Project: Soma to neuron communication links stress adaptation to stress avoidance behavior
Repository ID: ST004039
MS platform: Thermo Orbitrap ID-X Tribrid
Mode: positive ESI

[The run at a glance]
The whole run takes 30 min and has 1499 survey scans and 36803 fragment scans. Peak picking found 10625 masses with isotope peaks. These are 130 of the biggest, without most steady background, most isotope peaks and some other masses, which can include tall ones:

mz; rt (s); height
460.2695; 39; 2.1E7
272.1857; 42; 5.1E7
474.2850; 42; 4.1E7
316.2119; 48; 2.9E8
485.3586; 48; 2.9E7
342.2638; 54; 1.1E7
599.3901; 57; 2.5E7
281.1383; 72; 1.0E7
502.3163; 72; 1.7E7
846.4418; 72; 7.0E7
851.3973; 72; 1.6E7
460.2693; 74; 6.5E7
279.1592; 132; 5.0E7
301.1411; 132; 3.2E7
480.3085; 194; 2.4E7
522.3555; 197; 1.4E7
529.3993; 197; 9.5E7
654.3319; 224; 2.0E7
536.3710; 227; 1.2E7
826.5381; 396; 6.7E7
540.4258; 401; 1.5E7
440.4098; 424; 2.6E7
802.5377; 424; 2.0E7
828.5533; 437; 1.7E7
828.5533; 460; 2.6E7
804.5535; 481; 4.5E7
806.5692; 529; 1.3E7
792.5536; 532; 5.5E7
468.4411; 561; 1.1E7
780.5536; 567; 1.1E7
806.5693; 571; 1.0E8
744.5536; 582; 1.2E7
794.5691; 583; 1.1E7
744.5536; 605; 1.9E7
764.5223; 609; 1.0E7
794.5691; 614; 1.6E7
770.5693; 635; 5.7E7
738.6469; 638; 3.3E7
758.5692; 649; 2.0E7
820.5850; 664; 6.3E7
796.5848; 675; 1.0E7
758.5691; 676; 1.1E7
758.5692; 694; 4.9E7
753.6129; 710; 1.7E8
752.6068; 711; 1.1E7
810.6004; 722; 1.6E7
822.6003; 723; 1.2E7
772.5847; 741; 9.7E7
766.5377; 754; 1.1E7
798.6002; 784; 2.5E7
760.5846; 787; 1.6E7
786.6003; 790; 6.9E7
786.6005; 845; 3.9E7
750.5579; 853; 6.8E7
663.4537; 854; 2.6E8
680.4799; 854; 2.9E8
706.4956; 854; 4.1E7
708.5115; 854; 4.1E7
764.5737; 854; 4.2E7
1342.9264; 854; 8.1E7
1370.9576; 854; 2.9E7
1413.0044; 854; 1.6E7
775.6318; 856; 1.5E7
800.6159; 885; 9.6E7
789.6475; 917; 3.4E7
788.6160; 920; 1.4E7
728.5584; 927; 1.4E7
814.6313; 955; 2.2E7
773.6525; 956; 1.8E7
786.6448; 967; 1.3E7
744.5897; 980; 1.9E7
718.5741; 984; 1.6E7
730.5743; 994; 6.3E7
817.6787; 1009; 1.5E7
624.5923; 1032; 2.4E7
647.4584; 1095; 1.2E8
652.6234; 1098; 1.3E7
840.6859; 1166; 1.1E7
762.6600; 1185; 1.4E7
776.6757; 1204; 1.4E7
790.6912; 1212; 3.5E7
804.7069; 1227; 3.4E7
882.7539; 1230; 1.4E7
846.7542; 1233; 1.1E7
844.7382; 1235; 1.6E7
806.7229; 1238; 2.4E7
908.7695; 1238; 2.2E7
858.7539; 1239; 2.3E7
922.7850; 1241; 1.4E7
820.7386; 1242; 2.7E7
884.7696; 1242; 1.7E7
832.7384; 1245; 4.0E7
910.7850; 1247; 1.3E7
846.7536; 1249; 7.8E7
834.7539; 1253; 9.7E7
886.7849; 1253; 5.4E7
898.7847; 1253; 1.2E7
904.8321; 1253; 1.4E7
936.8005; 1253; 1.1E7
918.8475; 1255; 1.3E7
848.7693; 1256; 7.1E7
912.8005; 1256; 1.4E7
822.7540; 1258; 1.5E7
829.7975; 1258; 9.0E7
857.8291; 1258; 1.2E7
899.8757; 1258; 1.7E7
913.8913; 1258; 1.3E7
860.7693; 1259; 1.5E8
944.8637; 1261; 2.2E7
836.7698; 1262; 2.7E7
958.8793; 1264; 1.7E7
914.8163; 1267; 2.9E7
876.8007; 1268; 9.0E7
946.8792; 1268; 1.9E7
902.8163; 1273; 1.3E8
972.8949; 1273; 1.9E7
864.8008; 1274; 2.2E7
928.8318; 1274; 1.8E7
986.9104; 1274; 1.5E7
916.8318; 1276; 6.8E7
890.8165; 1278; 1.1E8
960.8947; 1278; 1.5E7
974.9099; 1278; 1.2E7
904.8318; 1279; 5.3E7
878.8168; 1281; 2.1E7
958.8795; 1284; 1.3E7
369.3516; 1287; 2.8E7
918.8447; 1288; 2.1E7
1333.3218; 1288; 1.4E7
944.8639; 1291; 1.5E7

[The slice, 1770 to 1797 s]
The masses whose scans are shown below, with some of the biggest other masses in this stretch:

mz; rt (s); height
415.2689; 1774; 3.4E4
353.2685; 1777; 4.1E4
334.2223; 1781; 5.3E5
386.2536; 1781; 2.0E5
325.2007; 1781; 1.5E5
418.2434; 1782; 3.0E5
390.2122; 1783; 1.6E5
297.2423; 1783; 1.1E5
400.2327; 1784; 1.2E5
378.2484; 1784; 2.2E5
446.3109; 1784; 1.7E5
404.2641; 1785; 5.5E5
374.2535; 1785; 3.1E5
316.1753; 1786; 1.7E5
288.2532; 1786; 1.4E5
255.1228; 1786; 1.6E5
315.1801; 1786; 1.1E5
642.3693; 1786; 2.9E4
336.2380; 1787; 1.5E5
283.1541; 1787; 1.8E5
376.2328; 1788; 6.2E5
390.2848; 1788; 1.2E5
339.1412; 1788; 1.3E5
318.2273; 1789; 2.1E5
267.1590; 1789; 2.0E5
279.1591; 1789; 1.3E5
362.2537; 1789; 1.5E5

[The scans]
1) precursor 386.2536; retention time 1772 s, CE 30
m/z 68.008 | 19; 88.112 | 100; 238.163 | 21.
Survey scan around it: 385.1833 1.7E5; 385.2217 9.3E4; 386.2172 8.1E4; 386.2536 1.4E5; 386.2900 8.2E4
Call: Tentative composition C20H36NO6+. This scan alone may not settle the call. Confidence 0.88. The spectrum may be mixed.
Fragment ions: 88.112 C5H14N+

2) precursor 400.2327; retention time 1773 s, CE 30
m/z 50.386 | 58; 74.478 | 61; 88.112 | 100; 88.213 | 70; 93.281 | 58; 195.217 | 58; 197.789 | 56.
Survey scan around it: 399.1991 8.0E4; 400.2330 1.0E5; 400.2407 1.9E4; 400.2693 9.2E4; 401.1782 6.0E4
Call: Tentative composition C20H34NO7+. This scan alone may not settle the call. Much of the strong signal is not assigned to this ion. The spectrum may be mixed.

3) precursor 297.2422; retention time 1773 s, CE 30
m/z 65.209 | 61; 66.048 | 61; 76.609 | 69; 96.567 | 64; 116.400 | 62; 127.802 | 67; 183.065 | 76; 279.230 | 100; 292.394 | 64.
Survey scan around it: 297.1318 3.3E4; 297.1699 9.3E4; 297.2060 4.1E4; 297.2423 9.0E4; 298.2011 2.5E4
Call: Composition C18H33O3+; not identified further. This scan alone may not settle the call. Much of the strong signal is not assigned to this ion. The spectrum may be mixed.

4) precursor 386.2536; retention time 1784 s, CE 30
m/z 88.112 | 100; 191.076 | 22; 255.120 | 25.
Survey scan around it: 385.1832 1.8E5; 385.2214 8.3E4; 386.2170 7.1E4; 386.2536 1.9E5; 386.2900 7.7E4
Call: Tentative composition C20H36NO6+. This scan alone may not settle the call. Confidence 0.88. The spectrum may be mixed.
Fragment ions: 88.112 C5H14N+

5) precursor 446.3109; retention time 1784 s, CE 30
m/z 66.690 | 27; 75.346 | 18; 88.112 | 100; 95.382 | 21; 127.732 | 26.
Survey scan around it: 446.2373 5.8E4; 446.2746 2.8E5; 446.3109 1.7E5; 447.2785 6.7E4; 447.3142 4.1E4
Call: Tentative composition C23H44NO7+. This scan alone may not settle the call. Confidence 0.72. The spectrum may be mixed.
Fragment ions: 88.112 C5H14N+

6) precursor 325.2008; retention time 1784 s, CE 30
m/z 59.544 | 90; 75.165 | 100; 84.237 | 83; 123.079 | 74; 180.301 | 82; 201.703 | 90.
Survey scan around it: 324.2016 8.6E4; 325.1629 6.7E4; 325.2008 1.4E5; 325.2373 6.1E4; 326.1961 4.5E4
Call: Composition C18H29O5+; not identified further. This scan alone may not settle the call. Much of the strong signal is not assigned to this ion. The spectrum may be mixed.

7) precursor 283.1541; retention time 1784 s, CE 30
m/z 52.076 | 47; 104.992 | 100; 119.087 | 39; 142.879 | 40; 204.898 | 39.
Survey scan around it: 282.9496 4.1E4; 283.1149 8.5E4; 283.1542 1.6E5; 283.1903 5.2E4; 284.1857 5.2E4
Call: Tentative composition C15H23O5+. Another ion of the same compound would help confirm this. Much of the strong signal is not assigned to this ion. The spectrum may be mixed.

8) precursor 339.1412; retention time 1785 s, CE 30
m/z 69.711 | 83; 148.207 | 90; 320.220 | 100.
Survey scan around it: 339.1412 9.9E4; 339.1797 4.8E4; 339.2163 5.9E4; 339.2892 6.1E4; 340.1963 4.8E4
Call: Composition C15H24NaO7+; not identified further. Another ion of the same compound would help confirm this. Much of the strong signal is not assigned to this ion. The spectrum may be mixed.

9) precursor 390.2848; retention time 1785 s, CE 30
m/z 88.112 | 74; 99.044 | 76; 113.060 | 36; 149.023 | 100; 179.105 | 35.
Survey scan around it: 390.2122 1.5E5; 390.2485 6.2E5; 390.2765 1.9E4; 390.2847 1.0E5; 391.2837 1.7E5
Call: Tentative composition C20H40NO6+. This scan alone may not settle the call. Confidence 0.83. The spectrum may be mixed.
Fragment ions: 88.112 C5H14N+ | 99.044 C5H7O2+ | 113.060 C6H9O2+ | 149.023 C8H5O3+

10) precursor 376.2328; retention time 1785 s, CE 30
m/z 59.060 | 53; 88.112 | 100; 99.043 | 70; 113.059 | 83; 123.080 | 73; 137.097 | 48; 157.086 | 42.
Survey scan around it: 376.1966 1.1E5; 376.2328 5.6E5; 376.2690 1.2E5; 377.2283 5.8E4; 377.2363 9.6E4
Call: Tentative composition C18H34NO7+. Confidence 0.67.
Fragment ions: 88.112 C5H14N+ | 99.043 C5H7O2+ | 113.059 C6H9O2+ | 123.080 C8H11O+ | 137.097 C9H13O+ | 157.086 C8H13O3+

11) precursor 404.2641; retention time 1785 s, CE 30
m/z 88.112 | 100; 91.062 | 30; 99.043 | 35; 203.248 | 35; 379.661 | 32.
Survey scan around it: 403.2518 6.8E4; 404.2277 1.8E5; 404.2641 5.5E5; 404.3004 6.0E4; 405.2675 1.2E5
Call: Tentative composition C20H38NO7+. Confidence 0.51.
Fragment ions: 88.112 C5H14N+ | 99.043 C5H7O2+

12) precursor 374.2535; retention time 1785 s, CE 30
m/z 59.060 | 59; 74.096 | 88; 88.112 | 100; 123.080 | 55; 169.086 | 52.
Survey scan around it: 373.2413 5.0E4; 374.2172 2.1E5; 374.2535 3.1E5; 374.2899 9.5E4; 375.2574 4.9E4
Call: Tentative composition C19H36NO6+. This scan alone may not settle the call. Confidence 0.88. The spectrum may be mixed.
Fragment ions: 74.096 C4H12N+ | 88.112 C5H14N+ | 123.080 C8H11O+ | 169.086 C9H13O3+

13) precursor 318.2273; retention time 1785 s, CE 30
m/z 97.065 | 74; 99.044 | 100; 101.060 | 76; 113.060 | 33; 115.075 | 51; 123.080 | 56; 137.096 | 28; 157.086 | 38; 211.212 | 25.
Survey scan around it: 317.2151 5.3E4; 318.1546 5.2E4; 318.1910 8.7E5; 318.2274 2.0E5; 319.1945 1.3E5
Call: Tentative composition C16H32NO5+. Confidence 0.83. The spectrum may be mixed.
Fragment ions: 97.065 C6H9O+ | 99.044 C5H7O2+ | 101.060 C5H9O2+ | 113.060 C6H9O2+ | 115.075 C6H11O2+ | 123.080 C8H11O+ | 137.096 C9H13O+ | 157.086 C8H13O3+

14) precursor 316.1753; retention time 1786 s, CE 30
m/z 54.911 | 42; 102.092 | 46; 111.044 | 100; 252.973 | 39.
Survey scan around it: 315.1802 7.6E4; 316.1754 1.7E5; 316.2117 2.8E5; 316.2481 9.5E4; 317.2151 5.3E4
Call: Tentative composition C15H26NO6+. Confidence 0.64. The spectrum may be mixed.
Fragment ions: 102.092 C5H12NO+ | 111.044 C6H7O2+

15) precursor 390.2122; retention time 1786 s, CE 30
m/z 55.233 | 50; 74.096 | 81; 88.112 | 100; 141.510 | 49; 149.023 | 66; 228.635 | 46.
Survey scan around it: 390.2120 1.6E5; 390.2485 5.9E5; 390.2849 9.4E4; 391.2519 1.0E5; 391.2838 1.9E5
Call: Tentative composition C18H32NO8+. This scan alone may not settle the call. Confidence 0.80. The spectrum may be mixed.
Fragment ions: 149.023 C8H5O3+

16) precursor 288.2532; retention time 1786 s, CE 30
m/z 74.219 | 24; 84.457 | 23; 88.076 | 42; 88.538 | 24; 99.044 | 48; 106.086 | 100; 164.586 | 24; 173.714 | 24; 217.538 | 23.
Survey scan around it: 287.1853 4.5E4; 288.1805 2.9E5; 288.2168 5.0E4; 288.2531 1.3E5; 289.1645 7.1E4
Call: Likely formula C16H33NO3 ([M+H]+, ion C16H34NO3+). Confidence 0.73. The spectrum may be mixed.
Chance of each structure for C16H33NO3 [M+H]+: 0.32 Lauryl diethanolamide, CCCCCCCCCCCC(=O)N(CCO)CCO | 0.68 something else
Fragment ions: 88.076 C4H10NO+ | 99.044 C5H7O2+ | 106.086 C4H12NO2+

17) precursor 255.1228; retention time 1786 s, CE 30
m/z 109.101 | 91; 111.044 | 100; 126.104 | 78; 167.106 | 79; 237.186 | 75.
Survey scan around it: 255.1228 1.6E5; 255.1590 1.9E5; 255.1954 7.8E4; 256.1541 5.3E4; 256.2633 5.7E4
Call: Tentative composition C13H19O5+. This scan alone may not settle the call. Confidence 0.69. The spectrum may be mixed.
Fragment ions: 109.101 C8H13+ | 111.044 C6H7O2+ | 167.106 C10H15O2+

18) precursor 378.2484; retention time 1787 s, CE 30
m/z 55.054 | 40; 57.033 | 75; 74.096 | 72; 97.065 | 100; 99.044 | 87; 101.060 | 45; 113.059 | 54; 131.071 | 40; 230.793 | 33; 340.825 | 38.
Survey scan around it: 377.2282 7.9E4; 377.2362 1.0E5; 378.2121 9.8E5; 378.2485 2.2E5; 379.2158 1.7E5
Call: Composition C18H36NO7+; not identified further. Confidence 0.90.
Fragment ions: 55.054 C4H7+ | 57.033 C3H5O+ | 97.065 C6H9O+ | 99.044 C5H7O2+ | 101.060 C5H9O2+ | 113.059 C6H9O2+ | 131.071 C6H11O3+

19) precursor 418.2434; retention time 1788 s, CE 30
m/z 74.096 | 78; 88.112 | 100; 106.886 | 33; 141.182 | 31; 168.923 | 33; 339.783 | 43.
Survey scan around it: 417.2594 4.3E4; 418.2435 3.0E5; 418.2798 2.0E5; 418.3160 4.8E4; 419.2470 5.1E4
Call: Tentative composition C20H36NO8+. This scan alone may not settle the call. Confidence 0.83. The spectrum may be mixed.
Fragment ions: 74.096 C4H12N+ | 88.112 C5H14N+

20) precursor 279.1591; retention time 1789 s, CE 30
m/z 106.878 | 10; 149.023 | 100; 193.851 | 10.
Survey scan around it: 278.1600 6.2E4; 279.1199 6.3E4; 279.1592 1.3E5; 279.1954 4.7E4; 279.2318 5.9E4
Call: Composition C16H23O4+; not identified further. Confidence 0.97. Class: Benzene and substituted derivatives.
Chance of each structure for C16H22O4 [M+H]+: 0.26 Dibutyl phthalate, CCCCOC(=O)c1ccccc1C(=O)OCCCC | 0.05 Diisobutyl phthalate, CC(C)COC(=O)c1ccccc1C(=O)OCC(C)C | 0.05 Octyl hydrogen phthalate, CCCCCCCCOC(=O)c1ccccc1C(=O)O | 0.64 something else
Fragment ions: 149.023 C8H5O3+

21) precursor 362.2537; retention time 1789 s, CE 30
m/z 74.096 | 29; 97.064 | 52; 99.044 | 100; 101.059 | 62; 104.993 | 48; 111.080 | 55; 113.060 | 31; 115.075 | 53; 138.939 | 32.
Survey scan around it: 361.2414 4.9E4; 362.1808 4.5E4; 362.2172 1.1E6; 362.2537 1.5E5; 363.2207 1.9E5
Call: Composition C18H36NO6+; not identified further. Confidence 0.92.
Fragment ions: 74.096 C4H12N+ | 97.064 C6H9O+ | 99.044 C5H7O2+ | 101.059 C5H9O2+ | 111.080 C7H11O+ | 113.060 C6H9O2+ | 115.075 C6H11O2+

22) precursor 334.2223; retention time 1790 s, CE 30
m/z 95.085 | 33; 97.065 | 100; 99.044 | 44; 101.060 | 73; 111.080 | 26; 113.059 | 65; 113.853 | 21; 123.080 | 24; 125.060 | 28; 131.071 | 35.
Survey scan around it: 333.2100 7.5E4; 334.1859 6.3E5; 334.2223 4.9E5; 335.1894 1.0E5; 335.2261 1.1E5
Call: Composition C16H32NO6+; not identified further. Confidence 0.95.
Fragment ions: 95.085 C7H11+ | 97.065 C6H9O+ | 99.044 C5H7O2+ | 101.060 C5H9O2+ | 111.080 C7H11O+ | 113.059 C6H9O2+ | 123.080 C8H11O+ | 125.060 C7H9O2+ | 131.071 C6H11O3+

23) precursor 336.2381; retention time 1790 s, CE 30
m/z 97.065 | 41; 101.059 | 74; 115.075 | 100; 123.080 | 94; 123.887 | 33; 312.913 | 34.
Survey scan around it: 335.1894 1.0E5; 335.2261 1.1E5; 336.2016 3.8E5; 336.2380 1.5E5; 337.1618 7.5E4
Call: Composition C16H34NO6+; not identified further. Confidence 0.98.
Fragment ions: 97.065 C6H9O+ | 101.059 C5H9O2+ | 115.075 C6H11O2+ | 123.080 C8H11O+

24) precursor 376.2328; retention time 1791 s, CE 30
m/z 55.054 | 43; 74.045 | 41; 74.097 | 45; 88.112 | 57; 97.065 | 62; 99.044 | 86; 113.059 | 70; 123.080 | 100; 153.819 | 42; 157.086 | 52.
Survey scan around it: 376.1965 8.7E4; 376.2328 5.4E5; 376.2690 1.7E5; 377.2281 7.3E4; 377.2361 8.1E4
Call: Tentative composition C18H34NO7+. Confidence 0.67.
Fragment ions: 55.054 C4H7+ | 74.097 C4H12N+ | 88.112 C5H14N+ | 97.065 C6H9O+ | 99.044 C5H7O2+ | 113.059 C6H9O2+ | 123.080 C8H11O+ | 157.086 C8H13O3+

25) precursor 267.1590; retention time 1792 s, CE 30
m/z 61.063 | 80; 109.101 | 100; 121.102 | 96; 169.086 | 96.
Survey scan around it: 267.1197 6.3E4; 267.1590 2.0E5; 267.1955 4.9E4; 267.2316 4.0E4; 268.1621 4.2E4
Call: Composition C15H23O4+; not identified further. Confidence 0.98.
Fragment ions: 109.101 C8H13+ | 121.102 C9H13+ | 169.086 C9H13O3+

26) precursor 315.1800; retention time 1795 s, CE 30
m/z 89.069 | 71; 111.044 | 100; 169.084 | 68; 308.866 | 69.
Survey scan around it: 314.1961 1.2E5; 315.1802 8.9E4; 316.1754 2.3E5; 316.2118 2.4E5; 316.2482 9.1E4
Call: Tentative composition C16H27O6+. Another ion of the same compound would help confirm this. The spectrum may be mixed.

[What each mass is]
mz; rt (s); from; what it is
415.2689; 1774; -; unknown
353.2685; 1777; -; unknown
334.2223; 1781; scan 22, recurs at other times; C16H32NO6+ (perhaps background, or a peak's tail)
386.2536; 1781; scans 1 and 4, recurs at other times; tentatively C20H36NO6+ (the spectrum may be mixed) (perhaps background, or a peak's tail)
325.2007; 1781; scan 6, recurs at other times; probably C18H29O5+ (the spectrum may be mixed) (perhaps background, or a peak's tail)
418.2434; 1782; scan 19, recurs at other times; tentatively C20H36NO8+ (the spectrum may be mixed) (perhaps background, or a peak's tail)
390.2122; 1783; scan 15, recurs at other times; tentatively C18H32NO8+ (the spectrum may be mixed) (perhaps background, or a peak's tail)
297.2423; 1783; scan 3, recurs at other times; probably C18H33O3+ (the spectrum may be mixed) (perhaps background, or a peak's tail)
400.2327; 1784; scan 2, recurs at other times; tentatively C20H34NO7+ (the spectrum may be mixed) (perhaps background, or a peak's tail)
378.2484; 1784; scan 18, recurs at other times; C18H36NO7+ (perhaps background, or a peak's tail)
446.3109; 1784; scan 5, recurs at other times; tentatively C23H44NO7+ (the spectrum may be mixed) (perhaps background, or a peak's tail)
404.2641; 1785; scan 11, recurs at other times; tentatively C20H38NO7+ (perhaps background, or a peak's tail)
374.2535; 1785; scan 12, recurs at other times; tentatively C19H36NO6+ (the spectrum may be mixed) (perhaps background, or a peak's tail)
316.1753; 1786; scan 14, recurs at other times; tentatively C15H26NO6+ (the spectrum may be mixed) (perhaps background, or a peak's tail)
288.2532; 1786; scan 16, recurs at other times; probably C16H33NO3 [M+H]+ (the spectrum may be mixed) (perhaps background, or a peak's tail)
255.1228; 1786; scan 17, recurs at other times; tentatively C13H19O5+ (the spectrum may be mixed) (perhaps background, or a peak's tail)
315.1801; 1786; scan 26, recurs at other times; tentatively C16H27O6+ (the spectrum may be mixed) (perhaps background, or a peak's tail)
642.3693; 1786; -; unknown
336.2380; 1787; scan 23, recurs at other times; C16H34NO6+ (perhaps background, or a peak's tail)
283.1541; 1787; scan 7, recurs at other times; tentatively C15H23O5+ (the spectrum may be mixed) (perhaps background, or a peak's tail)
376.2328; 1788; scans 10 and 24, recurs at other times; tentatively C18H34NO7+ (perhaps background, or a peak's tail)
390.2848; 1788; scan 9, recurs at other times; tentatively C20H40NO6+ (the spectrum may be mixed) (perhaps background, or a peak's tail)
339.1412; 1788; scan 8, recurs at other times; probably C15H24NaO7+ (the spectrum may be mixed) (perhaps background, or a peak's tail)
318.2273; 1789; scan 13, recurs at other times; tentatively C16H32NO5+ (the spectrum may be mixed) (perhaps background, or a peak's tail)
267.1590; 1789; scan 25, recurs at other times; C15H23O4+ (perhaps background, or a peak's tail)
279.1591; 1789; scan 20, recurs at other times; C16H23O4+ (perhaps background, or a peak's tail)
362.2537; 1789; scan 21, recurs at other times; C18H36NO6+ (perhaps background, or a peak's tail)